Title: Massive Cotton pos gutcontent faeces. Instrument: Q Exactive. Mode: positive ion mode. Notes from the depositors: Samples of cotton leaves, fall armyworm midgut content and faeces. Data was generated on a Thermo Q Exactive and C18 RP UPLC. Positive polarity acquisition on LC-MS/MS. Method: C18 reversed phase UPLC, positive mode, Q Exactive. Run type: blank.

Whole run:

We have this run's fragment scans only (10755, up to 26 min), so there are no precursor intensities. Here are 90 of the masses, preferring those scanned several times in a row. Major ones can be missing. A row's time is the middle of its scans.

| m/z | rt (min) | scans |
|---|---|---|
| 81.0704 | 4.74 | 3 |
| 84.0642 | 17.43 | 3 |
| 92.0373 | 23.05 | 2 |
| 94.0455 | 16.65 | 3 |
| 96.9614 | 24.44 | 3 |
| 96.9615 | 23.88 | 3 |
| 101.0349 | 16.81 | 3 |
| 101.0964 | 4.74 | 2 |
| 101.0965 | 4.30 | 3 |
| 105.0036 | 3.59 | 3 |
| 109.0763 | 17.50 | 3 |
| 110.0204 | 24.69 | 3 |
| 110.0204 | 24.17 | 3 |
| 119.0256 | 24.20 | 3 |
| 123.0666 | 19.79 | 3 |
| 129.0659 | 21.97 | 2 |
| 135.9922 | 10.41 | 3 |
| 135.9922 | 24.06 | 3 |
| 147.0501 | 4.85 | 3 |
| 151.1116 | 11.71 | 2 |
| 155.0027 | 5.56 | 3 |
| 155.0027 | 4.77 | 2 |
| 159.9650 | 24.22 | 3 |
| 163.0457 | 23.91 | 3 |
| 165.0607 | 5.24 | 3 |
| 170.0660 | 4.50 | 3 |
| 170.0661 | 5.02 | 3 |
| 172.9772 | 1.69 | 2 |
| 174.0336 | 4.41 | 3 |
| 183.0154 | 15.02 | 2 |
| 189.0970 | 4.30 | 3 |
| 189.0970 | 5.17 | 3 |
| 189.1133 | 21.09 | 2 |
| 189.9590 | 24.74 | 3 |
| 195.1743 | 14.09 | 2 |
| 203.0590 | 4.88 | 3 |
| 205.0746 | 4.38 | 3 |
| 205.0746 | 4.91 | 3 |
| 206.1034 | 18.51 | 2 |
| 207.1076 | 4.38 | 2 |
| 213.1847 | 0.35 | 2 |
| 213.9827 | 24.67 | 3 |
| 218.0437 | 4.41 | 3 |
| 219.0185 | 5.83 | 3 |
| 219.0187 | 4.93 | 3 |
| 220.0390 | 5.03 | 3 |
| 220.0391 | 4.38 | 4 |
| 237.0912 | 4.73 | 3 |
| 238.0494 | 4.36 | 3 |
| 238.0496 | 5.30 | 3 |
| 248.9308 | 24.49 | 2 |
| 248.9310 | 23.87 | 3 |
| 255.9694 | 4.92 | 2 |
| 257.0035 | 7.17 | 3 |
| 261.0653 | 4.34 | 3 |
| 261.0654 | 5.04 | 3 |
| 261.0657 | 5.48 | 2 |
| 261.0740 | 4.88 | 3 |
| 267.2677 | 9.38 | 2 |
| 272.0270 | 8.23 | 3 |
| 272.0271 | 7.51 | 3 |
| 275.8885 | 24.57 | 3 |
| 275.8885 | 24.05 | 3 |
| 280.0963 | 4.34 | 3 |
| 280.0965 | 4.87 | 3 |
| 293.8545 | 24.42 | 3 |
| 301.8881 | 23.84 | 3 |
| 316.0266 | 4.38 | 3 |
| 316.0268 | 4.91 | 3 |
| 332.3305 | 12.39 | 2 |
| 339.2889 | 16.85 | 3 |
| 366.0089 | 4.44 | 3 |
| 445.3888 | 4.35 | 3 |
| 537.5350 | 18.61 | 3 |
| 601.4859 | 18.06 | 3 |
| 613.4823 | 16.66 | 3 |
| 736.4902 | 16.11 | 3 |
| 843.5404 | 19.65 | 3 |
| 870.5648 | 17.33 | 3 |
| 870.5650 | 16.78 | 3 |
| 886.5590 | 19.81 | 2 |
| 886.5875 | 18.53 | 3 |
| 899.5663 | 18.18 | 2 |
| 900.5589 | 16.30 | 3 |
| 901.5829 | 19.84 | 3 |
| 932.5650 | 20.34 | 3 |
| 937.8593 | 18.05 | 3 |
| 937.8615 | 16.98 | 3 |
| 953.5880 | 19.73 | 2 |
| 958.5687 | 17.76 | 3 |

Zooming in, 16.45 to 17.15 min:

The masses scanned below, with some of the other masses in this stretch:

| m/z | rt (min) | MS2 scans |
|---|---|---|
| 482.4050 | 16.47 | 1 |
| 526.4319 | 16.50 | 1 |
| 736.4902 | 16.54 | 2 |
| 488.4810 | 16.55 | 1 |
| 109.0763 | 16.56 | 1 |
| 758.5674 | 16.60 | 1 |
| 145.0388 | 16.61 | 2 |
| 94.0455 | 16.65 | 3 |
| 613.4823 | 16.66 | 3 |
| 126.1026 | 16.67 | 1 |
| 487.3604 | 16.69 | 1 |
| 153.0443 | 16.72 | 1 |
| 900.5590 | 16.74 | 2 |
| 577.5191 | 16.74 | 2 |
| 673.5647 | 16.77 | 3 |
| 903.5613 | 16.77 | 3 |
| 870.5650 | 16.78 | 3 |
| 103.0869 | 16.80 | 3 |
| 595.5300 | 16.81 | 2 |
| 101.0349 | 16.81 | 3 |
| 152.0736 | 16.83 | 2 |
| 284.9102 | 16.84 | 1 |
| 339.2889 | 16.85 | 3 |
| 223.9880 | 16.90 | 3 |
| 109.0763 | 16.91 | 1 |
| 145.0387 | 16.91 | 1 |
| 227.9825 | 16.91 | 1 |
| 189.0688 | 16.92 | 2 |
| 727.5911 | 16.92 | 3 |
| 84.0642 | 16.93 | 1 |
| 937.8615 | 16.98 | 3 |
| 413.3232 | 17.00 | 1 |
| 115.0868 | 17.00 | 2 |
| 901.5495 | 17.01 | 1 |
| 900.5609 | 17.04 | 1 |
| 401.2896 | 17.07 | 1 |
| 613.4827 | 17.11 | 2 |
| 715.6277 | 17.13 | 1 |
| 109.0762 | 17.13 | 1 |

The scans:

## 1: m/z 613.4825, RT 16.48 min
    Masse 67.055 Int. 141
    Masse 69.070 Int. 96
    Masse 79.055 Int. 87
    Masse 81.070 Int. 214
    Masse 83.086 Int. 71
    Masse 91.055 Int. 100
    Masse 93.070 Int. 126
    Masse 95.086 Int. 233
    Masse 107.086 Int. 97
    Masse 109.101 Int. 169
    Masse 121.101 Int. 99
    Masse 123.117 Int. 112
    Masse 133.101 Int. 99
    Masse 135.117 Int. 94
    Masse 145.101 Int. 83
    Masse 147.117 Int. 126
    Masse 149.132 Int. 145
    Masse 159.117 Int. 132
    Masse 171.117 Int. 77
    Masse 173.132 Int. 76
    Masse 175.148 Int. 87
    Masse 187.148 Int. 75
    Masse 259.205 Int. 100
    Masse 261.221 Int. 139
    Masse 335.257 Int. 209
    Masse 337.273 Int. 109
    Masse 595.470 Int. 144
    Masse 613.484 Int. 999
Likely formula C39H64O5 ([M+H]+, ion C39H65O5+). Likely class: Glycerolipids.
Peak assignments: 67.055 = C5H7+; 69.070 = C5H9+; 79.055 = C6H7+; 81.070 = C6H9+; 83.086 = C6H11+; 91.055 = C7H7+; 93.070 = C7H9+; 95.086 = C7H11+; 107.086 = C8H11+; 109.101 = C8H13+; 121.101 = C9H13+; 123.117 = C9H15+; 133.101 = C10H13+; 135.117 = C10H15+; 145.101 = C11H13+; 147.117 = C11H15+; 149.132 = C11H17+; 159.117 = C12H15+; 171.117 = C13H15+; 173.132 = C13H17+; 175.148 = C13H19+; 187.148 = C14H19+; 261.221 = C18H29O+; 613.484 = C39H65O5+ (precursor)

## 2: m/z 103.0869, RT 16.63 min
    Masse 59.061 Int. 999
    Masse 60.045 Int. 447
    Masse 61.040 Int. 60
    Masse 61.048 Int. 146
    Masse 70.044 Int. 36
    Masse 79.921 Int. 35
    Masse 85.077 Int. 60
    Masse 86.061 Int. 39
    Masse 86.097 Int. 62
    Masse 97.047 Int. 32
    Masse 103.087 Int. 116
Likely formula C4H10N2O ([M+H]+, ion C4H11N2O+).
Ranked candidates for C4H10N2O [M+H]+: 0.09 2,5-dimethyl-1,3,4-oxadiazolidine, CC1NNC(C)O1; 0.03 3,5-dimethyl-1,2,4-oxadiazolidine, CC1NOC(C)N1; 0.88 something else
Peak assignments: 59.061 = C2H7N2+ loss of C2H4O; 60.045 = C2H6NO+ loss of C2H5N; 85.077 = C4H9N2+ loss of H2O; 103.087 = C4H11N2O+ (precursor)

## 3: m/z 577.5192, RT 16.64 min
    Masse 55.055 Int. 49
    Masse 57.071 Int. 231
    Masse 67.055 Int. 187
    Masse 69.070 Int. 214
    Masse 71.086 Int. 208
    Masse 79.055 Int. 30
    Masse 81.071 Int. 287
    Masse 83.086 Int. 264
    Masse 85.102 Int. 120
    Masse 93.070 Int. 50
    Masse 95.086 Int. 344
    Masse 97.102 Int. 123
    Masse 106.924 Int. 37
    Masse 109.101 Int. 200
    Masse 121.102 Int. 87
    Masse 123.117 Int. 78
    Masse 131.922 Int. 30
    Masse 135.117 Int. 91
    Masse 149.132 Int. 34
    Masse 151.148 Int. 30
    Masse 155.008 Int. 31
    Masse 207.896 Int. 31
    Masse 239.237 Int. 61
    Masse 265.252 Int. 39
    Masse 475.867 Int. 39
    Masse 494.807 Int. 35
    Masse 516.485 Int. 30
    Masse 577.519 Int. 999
Best ion formula, uncertain: C37H69O4+.
Peak assignments: 55.055 = C4H7+; 57.071 = C4H9+; 67.055 = C5H7+; 69.070 = C5H9+; 71.086 = C5H11+; 79.055 = C6H7+; 81.071 = C6H9+; 83.086 = C6H11+; 85.102 = C6H13+; 93.070 = C7H9+; 95.086 = C7H11+; 97.102 = C7H13+; 109.101 = C8H13+; 121.102 = C9H13+; 123.117 = C9H15+; 135.117 = C10H15+; 149.132 = C11H17+; 151.148 = C11H19+; 239.237 = C16H31O+; 577.519 = C37H69O4+ (precursor)

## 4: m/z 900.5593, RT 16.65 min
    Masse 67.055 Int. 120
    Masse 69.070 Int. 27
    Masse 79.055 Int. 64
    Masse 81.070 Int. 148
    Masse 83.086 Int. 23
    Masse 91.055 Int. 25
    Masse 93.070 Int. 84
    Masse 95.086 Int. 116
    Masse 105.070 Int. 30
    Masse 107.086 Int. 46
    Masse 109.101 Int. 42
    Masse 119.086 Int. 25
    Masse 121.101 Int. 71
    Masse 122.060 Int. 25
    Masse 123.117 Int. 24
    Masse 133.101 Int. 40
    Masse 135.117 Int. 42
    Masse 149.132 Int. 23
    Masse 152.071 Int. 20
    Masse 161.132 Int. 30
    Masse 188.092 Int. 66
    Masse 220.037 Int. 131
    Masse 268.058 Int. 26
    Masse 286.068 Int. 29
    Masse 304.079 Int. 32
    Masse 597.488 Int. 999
Likely formula C47H82NO13P ([M+H]+, ion C47H83NO13P+). Likely class: Glycerophospholipids.
Ranked candidates for C47H82NO13P [M+H]+: 0.17 CCC=CCC=CCC=CCCCCCCCC(=O)OC(COC(=O)CCCCCCCC=CCC=CCCCCC)COP(=O)(O)OCCNCC1(O)OCC(O)C(O)C1O (in silico); 0.83 something else
Peak assignments: 67.055 = C5H7+; 79.055 = C6H7+; 81.070 = C6H9+; 93.070 = C7H9+; 95.086 = C7H11+; 107.086 = C8H11+; 109.101 = C8H13+; 121.101 = C9H13+; 133.101 = C10H13+; 135.117 = C10H15+; 188.092 = C8H14NO4+; 220.037 = C7H11NO5P+

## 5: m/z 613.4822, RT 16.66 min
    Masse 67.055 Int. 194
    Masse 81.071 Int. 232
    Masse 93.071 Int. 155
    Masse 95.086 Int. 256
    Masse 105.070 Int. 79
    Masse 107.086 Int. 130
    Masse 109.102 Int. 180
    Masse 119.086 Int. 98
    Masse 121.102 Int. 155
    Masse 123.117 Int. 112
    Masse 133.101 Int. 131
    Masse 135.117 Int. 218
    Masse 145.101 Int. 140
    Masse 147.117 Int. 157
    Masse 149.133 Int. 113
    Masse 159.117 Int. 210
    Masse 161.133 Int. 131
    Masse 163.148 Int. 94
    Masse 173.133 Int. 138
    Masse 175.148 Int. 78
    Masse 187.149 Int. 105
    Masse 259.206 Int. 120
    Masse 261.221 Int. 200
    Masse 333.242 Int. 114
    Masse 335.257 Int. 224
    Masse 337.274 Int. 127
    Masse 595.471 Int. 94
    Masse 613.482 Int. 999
Likely formula C39H64O5 ([M+H]+, ion C39H65O5+). Likely class: Glycerolipids.
Peak assignments: 67.055 = C5H7+; 81.071 = C6H9+; 93.071 = C7H9+; 95.086 = C7H11+; 105.070 = C8H9+; 107.086 = C8H11+; 109.102 = C8H13+; 119.086 = C9H11+; 121.102 = C9H13+; 123.117 = C9H15+; 133.101 = C10H13+; 135.117 = C10H15+; 145.101 = C11H13+; 147.117 = C11H15+; 149.133 = C11H17+; 159.117 = C12H15+; 161.133 = C12H17+; 163.148 = C12H19+; 173.133 = C13H17+; 175.148 = C13H19+; 187.149 = C14H19+; 337.274 = C21H37O3+; 613.482 = C39H65O5+ (precursor)

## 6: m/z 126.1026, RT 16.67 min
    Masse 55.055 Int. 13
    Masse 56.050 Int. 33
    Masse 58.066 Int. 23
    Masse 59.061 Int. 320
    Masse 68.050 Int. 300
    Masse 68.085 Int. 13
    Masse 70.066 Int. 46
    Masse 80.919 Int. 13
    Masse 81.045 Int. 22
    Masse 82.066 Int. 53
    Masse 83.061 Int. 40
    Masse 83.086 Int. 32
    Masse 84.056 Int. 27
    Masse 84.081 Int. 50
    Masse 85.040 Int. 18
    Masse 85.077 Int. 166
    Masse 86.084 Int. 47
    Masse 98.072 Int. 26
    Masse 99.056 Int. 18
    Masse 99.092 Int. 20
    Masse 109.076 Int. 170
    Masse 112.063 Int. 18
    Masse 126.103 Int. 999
Ion formula C6H12N3+; adduct and structure open.
Peak assignments: 56.050 = C3H6N+ loss of C3H6N2; 58.066 = C3H8N+ loss of C3H4N2; 59.061 = C2H7N2+ loss of C4H5N; 68.050 = C4H6N+ loss of C2H6N2; 70.066 = C4H8N+ loss of C2H4N2; 81.045 = C4H5N2+ loss of C2H7N; 82.066 = C5H8N+ loss of CH4N2; 83.061 = C4H7N2+ loss of C2H5N; 84.056 = C3H6N3+ loss of C3H6; 84.081 = C5H10N+ loss of CH2N2; 85.077 = C4H9N2+ loss of C2H3N; 98.072 = C4H8N3+ loss of C2H4; 99.092 = C5H11N2+ loss of HCN; 109.076 = C6H9N2+ loss of NH3; 126.103 = C6H12N3+ (precursor)

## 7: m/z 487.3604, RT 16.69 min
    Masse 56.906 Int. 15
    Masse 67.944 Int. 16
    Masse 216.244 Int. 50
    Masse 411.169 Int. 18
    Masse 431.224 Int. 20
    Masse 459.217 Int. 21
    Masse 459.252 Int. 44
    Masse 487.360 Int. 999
Ion formula C25H52NaO7+; adduct and structure open. Another ion of the same compound would help confirm this.

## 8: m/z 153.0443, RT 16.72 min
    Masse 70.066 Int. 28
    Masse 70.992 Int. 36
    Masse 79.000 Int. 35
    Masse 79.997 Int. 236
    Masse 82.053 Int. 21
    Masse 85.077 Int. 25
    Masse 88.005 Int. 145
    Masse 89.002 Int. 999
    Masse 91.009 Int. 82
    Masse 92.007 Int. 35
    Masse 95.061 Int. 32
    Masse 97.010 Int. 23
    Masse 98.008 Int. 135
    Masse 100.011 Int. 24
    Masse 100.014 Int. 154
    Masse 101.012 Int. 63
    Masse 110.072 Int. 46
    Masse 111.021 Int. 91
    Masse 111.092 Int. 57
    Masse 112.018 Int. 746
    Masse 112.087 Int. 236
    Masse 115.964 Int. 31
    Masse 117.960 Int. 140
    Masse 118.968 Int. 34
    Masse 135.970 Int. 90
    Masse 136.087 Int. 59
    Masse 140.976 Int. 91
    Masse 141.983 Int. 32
Not annotated.

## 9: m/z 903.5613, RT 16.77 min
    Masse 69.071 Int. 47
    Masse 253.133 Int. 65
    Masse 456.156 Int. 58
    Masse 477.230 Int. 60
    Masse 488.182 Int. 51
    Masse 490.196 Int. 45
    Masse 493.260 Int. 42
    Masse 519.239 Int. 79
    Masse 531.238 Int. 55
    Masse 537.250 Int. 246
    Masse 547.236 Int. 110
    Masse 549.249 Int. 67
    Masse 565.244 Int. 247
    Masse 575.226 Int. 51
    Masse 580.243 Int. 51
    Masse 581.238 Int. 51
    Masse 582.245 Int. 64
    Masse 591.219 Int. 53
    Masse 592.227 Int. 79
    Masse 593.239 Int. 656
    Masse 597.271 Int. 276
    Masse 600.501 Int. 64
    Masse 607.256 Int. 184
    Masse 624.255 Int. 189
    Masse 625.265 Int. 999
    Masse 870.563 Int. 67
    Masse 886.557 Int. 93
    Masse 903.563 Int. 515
Likely formula C55H74N4O7 ([M+H]+, ion C55H75N4O7+). Likely class: Tetrapyrroles and derivatives.
Peak assignments: 69.071 = C5H9+; 253.133 = C16H17N2O+; 456.156 = C26H22N3O5+; 488.182 = C27H26N3O6+; 547.236 = C33H31N4O4+; 593.239 = C34H33N4O6+; 597.271 = C34H37N4O6+; 600.501 = C38H66NO4+; 607.256 = C35H35N4O6+; 903.563 = C55H75N4O7+ (precursor)

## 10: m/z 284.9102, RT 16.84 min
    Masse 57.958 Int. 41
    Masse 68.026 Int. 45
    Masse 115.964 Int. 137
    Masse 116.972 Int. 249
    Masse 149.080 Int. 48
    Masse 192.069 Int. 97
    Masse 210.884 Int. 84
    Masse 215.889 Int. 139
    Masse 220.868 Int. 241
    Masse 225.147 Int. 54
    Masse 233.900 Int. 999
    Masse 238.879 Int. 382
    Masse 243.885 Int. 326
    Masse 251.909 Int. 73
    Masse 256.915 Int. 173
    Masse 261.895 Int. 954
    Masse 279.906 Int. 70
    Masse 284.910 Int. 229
Reads as inorganic or metal-containing ion.

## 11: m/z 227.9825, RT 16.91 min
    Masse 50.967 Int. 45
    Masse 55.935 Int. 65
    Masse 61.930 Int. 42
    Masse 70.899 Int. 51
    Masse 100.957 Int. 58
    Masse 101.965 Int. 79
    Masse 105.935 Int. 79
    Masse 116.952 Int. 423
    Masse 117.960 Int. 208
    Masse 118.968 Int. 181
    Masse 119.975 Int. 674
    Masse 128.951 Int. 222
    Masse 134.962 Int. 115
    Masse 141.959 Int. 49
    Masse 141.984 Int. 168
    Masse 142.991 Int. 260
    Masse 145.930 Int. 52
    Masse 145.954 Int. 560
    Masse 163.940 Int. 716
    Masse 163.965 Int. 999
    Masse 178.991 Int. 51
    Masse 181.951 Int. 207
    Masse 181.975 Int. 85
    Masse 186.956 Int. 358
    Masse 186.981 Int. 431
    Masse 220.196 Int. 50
Reads as inorganic or metal-containing ion.

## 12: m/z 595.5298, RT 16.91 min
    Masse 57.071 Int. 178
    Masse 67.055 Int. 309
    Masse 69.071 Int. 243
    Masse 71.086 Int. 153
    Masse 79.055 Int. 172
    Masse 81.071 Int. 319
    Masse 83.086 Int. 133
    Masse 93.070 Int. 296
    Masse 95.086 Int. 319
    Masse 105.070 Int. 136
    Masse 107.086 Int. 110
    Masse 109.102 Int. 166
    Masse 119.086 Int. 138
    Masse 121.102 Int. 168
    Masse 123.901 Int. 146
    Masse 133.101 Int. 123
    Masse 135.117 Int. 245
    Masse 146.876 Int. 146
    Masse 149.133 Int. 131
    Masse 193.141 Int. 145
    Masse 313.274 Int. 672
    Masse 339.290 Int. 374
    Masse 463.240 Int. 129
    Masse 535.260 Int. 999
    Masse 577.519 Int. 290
Ion formula C37H71O5+; adduct and structure open. Likely class: Glycerolipids.
Peak assignments: 57.071 = C4H9+; 67.055 = C5H7+; 69.071 = C5H9+; 71.086 = C5H11+; 79.055 = C6H7+; 81.071 = C6H9+; 83.086 = C6H11+; 93.070 = C7H9+; 95.086 = C7H11+; 105.070 = C8H9+; 107.086 = C8H11+; 109.102 = C8H13+; 119.086 = C9H11+; 121.102 = C9H13+; 133.101 = C10H13+; 135.117 = C10H15+; 149.133 = C11H17+; 313.274 = C19H37O3+; 339.290 = C21H39O3+; 577.519 = C37H69O4+ loss of H2O

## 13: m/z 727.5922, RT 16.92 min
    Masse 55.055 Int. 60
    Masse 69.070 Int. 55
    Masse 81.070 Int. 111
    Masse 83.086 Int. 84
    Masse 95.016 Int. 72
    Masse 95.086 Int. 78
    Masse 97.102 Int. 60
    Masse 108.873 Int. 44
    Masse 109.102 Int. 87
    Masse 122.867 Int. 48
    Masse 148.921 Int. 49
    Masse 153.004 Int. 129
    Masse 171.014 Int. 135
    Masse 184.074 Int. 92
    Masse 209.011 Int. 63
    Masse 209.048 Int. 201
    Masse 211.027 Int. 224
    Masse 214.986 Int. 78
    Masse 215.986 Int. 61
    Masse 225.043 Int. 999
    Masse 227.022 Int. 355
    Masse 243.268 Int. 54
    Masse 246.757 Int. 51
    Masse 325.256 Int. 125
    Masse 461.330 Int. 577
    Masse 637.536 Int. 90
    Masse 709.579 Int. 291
Fragments with one fitting formula: 109.102 C8H13+, 97.102 C7H13+, 95.086 C7H11+, 83.086 C6H11+, 81.070 C6H9+, 69.070 C5H9+, 55.055 C4H7+.

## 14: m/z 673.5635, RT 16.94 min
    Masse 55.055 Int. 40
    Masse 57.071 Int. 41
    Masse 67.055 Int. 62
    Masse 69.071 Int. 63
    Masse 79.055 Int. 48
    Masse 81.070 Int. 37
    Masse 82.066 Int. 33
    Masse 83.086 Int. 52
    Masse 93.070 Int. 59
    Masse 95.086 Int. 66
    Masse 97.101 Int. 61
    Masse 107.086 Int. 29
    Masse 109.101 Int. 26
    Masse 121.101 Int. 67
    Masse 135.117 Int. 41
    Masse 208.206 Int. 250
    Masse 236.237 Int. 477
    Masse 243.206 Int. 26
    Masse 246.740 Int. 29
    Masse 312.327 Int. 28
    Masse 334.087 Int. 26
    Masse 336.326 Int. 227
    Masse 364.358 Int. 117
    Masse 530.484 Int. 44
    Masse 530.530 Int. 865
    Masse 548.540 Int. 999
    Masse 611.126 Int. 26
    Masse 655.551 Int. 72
Likely formula C38H77N2O5P ([M+H]+, ion C38H78N2O5P+).
Ranked candidates for C38H77N2O5P [M+H]+: 0.15 CCCCCCCCCCCC=CC(O)C(COP(=O)(O)CCN)NC(=O)CCCCCCCCCCCCCCCCCCC (in silico); 0.03 CCCCCCCCCC=CC(O)C(COP(=O)(O)CCN)NC(=O)CCCCCCCCCCCCCCCCCCCCC (in silico); 0.82 something else
Peak assignments: 57.071 = C4H9+; 67.055 = C5H7+; 69.071 = C5H9+; 79.055 = C6H7+; 83.086 = C6H11+; 93.070 = C7H9+; 95.086 = C7H11+; 97.101 = C7H13+; 121.101 = C9H13+; 135.117 = C10H15+; 208.206 = C14H26N+; 236.237 = C16H30N+; 364.358 = C24H46NO+; 530.530 = C36H68NO+; 548.540 = C36H70NO2+ loss of C2H8NO3P

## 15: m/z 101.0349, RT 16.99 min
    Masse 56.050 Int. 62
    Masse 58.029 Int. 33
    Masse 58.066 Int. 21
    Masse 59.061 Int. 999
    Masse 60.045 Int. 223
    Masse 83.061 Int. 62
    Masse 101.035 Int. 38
Ion formula C3H5N2O2+; adduct and structure open. This scan alone may not settle the call. Much of the strong signal is not assigned to this ion.

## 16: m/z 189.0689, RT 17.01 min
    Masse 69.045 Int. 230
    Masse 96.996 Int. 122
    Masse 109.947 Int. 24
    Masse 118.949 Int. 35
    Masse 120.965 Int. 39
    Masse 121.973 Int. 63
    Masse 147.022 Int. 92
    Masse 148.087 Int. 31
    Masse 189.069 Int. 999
Likely formula C7H12N2O2S ([M+H]+, ion C7H13N2O2S+). This scan alone may not settle the call.
Peak assignments: 69.045 = C3H5N2+ loss of C4H8O2S; 147.022 = C4H7N2O2S+ loss of C3H6; 189.069 = C7H13N2O2S+ (precursor)

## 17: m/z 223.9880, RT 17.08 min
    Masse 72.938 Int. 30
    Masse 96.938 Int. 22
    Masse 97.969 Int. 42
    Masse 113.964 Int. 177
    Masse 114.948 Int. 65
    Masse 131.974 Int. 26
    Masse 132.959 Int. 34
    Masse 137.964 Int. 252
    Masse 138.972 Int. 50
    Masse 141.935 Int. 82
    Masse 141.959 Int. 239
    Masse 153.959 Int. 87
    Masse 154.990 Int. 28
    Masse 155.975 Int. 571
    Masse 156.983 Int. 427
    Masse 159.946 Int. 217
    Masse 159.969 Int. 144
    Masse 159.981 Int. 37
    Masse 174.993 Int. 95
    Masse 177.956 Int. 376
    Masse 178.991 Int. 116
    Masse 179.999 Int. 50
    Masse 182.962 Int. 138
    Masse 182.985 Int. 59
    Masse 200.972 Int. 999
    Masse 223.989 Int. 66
Reads as inorganic or metal-containing ion.

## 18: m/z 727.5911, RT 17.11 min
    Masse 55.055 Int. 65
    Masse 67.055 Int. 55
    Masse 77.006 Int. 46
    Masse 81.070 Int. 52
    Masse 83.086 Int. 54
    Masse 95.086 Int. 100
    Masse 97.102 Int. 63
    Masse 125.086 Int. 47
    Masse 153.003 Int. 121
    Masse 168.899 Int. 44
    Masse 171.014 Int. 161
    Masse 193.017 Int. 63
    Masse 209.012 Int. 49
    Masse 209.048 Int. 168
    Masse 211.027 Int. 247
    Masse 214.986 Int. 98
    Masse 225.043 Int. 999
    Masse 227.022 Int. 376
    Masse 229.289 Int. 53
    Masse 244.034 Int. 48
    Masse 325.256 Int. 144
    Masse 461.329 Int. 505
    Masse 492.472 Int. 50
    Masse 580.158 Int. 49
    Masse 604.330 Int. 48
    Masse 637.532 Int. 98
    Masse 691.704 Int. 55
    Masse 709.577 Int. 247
Fragments with one fitting formula: 97.102 C7H13+, 95.086 C7H11+, 83.086 C6H11+, 81.070 C6H9+, 67.055 C5H7+, 55.055 C4H7+.

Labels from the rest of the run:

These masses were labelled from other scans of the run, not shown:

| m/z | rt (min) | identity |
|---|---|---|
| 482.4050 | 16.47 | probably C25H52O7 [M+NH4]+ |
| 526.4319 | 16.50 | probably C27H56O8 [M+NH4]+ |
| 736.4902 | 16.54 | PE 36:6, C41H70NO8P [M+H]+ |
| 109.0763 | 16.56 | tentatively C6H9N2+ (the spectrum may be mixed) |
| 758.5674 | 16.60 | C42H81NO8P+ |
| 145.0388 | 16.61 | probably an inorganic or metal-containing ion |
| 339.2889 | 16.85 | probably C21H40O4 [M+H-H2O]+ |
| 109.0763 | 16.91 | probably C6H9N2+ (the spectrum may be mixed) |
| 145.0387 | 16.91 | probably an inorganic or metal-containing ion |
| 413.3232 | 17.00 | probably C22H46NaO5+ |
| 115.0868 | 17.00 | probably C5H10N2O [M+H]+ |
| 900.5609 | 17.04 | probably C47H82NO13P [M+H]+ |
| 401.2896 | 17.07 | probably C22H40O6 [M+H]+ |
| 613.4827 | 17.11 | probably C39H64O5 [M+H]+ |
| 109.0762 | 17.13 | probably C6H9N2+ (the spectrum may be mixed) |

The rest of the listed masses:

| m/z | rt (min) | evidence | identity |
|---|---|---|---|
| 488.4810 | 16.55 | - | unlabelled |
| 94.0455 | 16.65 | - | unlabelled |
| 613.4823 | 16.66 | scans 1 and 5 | probably C39H64O5 [M+H]+ |
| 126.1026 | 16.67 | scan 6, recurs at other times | C6H12N3+ (perhaps background, or a peak's tail) |
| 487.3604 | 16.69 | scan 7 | probably C25H52NaO7+ |
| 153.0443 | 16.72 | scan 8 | unlabelled |
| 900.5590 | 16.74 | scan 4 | probably C47H82NO13P [M+H]+ |
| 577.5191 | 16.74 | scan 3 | tentatively C37H69O4+ |
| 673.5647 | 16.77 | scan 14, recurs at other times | probably C38H77N2O5P [M+H]+ (perhaps background, or a peak's tail) |
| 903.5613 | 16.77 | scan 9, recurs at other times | probably C55H74N4O7 [M+H]+ (perhaps background, or a peak's tail) |
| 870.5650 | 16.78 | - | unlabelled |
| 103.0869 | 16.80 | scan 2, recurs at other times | probably C4H10N2O [M+H]+ (perhaps background, or a peak's tail) |
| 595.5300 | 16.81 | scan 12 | C37H71O5+ |
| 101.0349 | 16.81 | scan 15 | probably C3H5N2O2+ (the spectrum may be mixed) |
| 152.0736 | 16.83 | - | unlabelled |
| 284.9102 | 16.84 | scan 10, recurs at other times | probably an inorganic or metal-containing ion (perhaps background, or a peak's tail) |
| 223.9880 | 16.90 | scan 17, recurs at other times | probably an inorganic or metal-containing ion (perhaps background, or a peak's tail) |
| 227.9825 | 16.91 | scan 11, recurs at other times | probably an inorganic or metal-containing ion (perhaps background, or a peak's tail) |
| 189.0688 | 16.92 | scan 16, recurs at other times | probably C7H12N2O2S [M+H]+ (perhaps background, or a peak's tail) |
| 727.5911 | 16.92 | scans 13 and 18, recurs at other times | unlabelled (perhaps background, or a peak's tail) |
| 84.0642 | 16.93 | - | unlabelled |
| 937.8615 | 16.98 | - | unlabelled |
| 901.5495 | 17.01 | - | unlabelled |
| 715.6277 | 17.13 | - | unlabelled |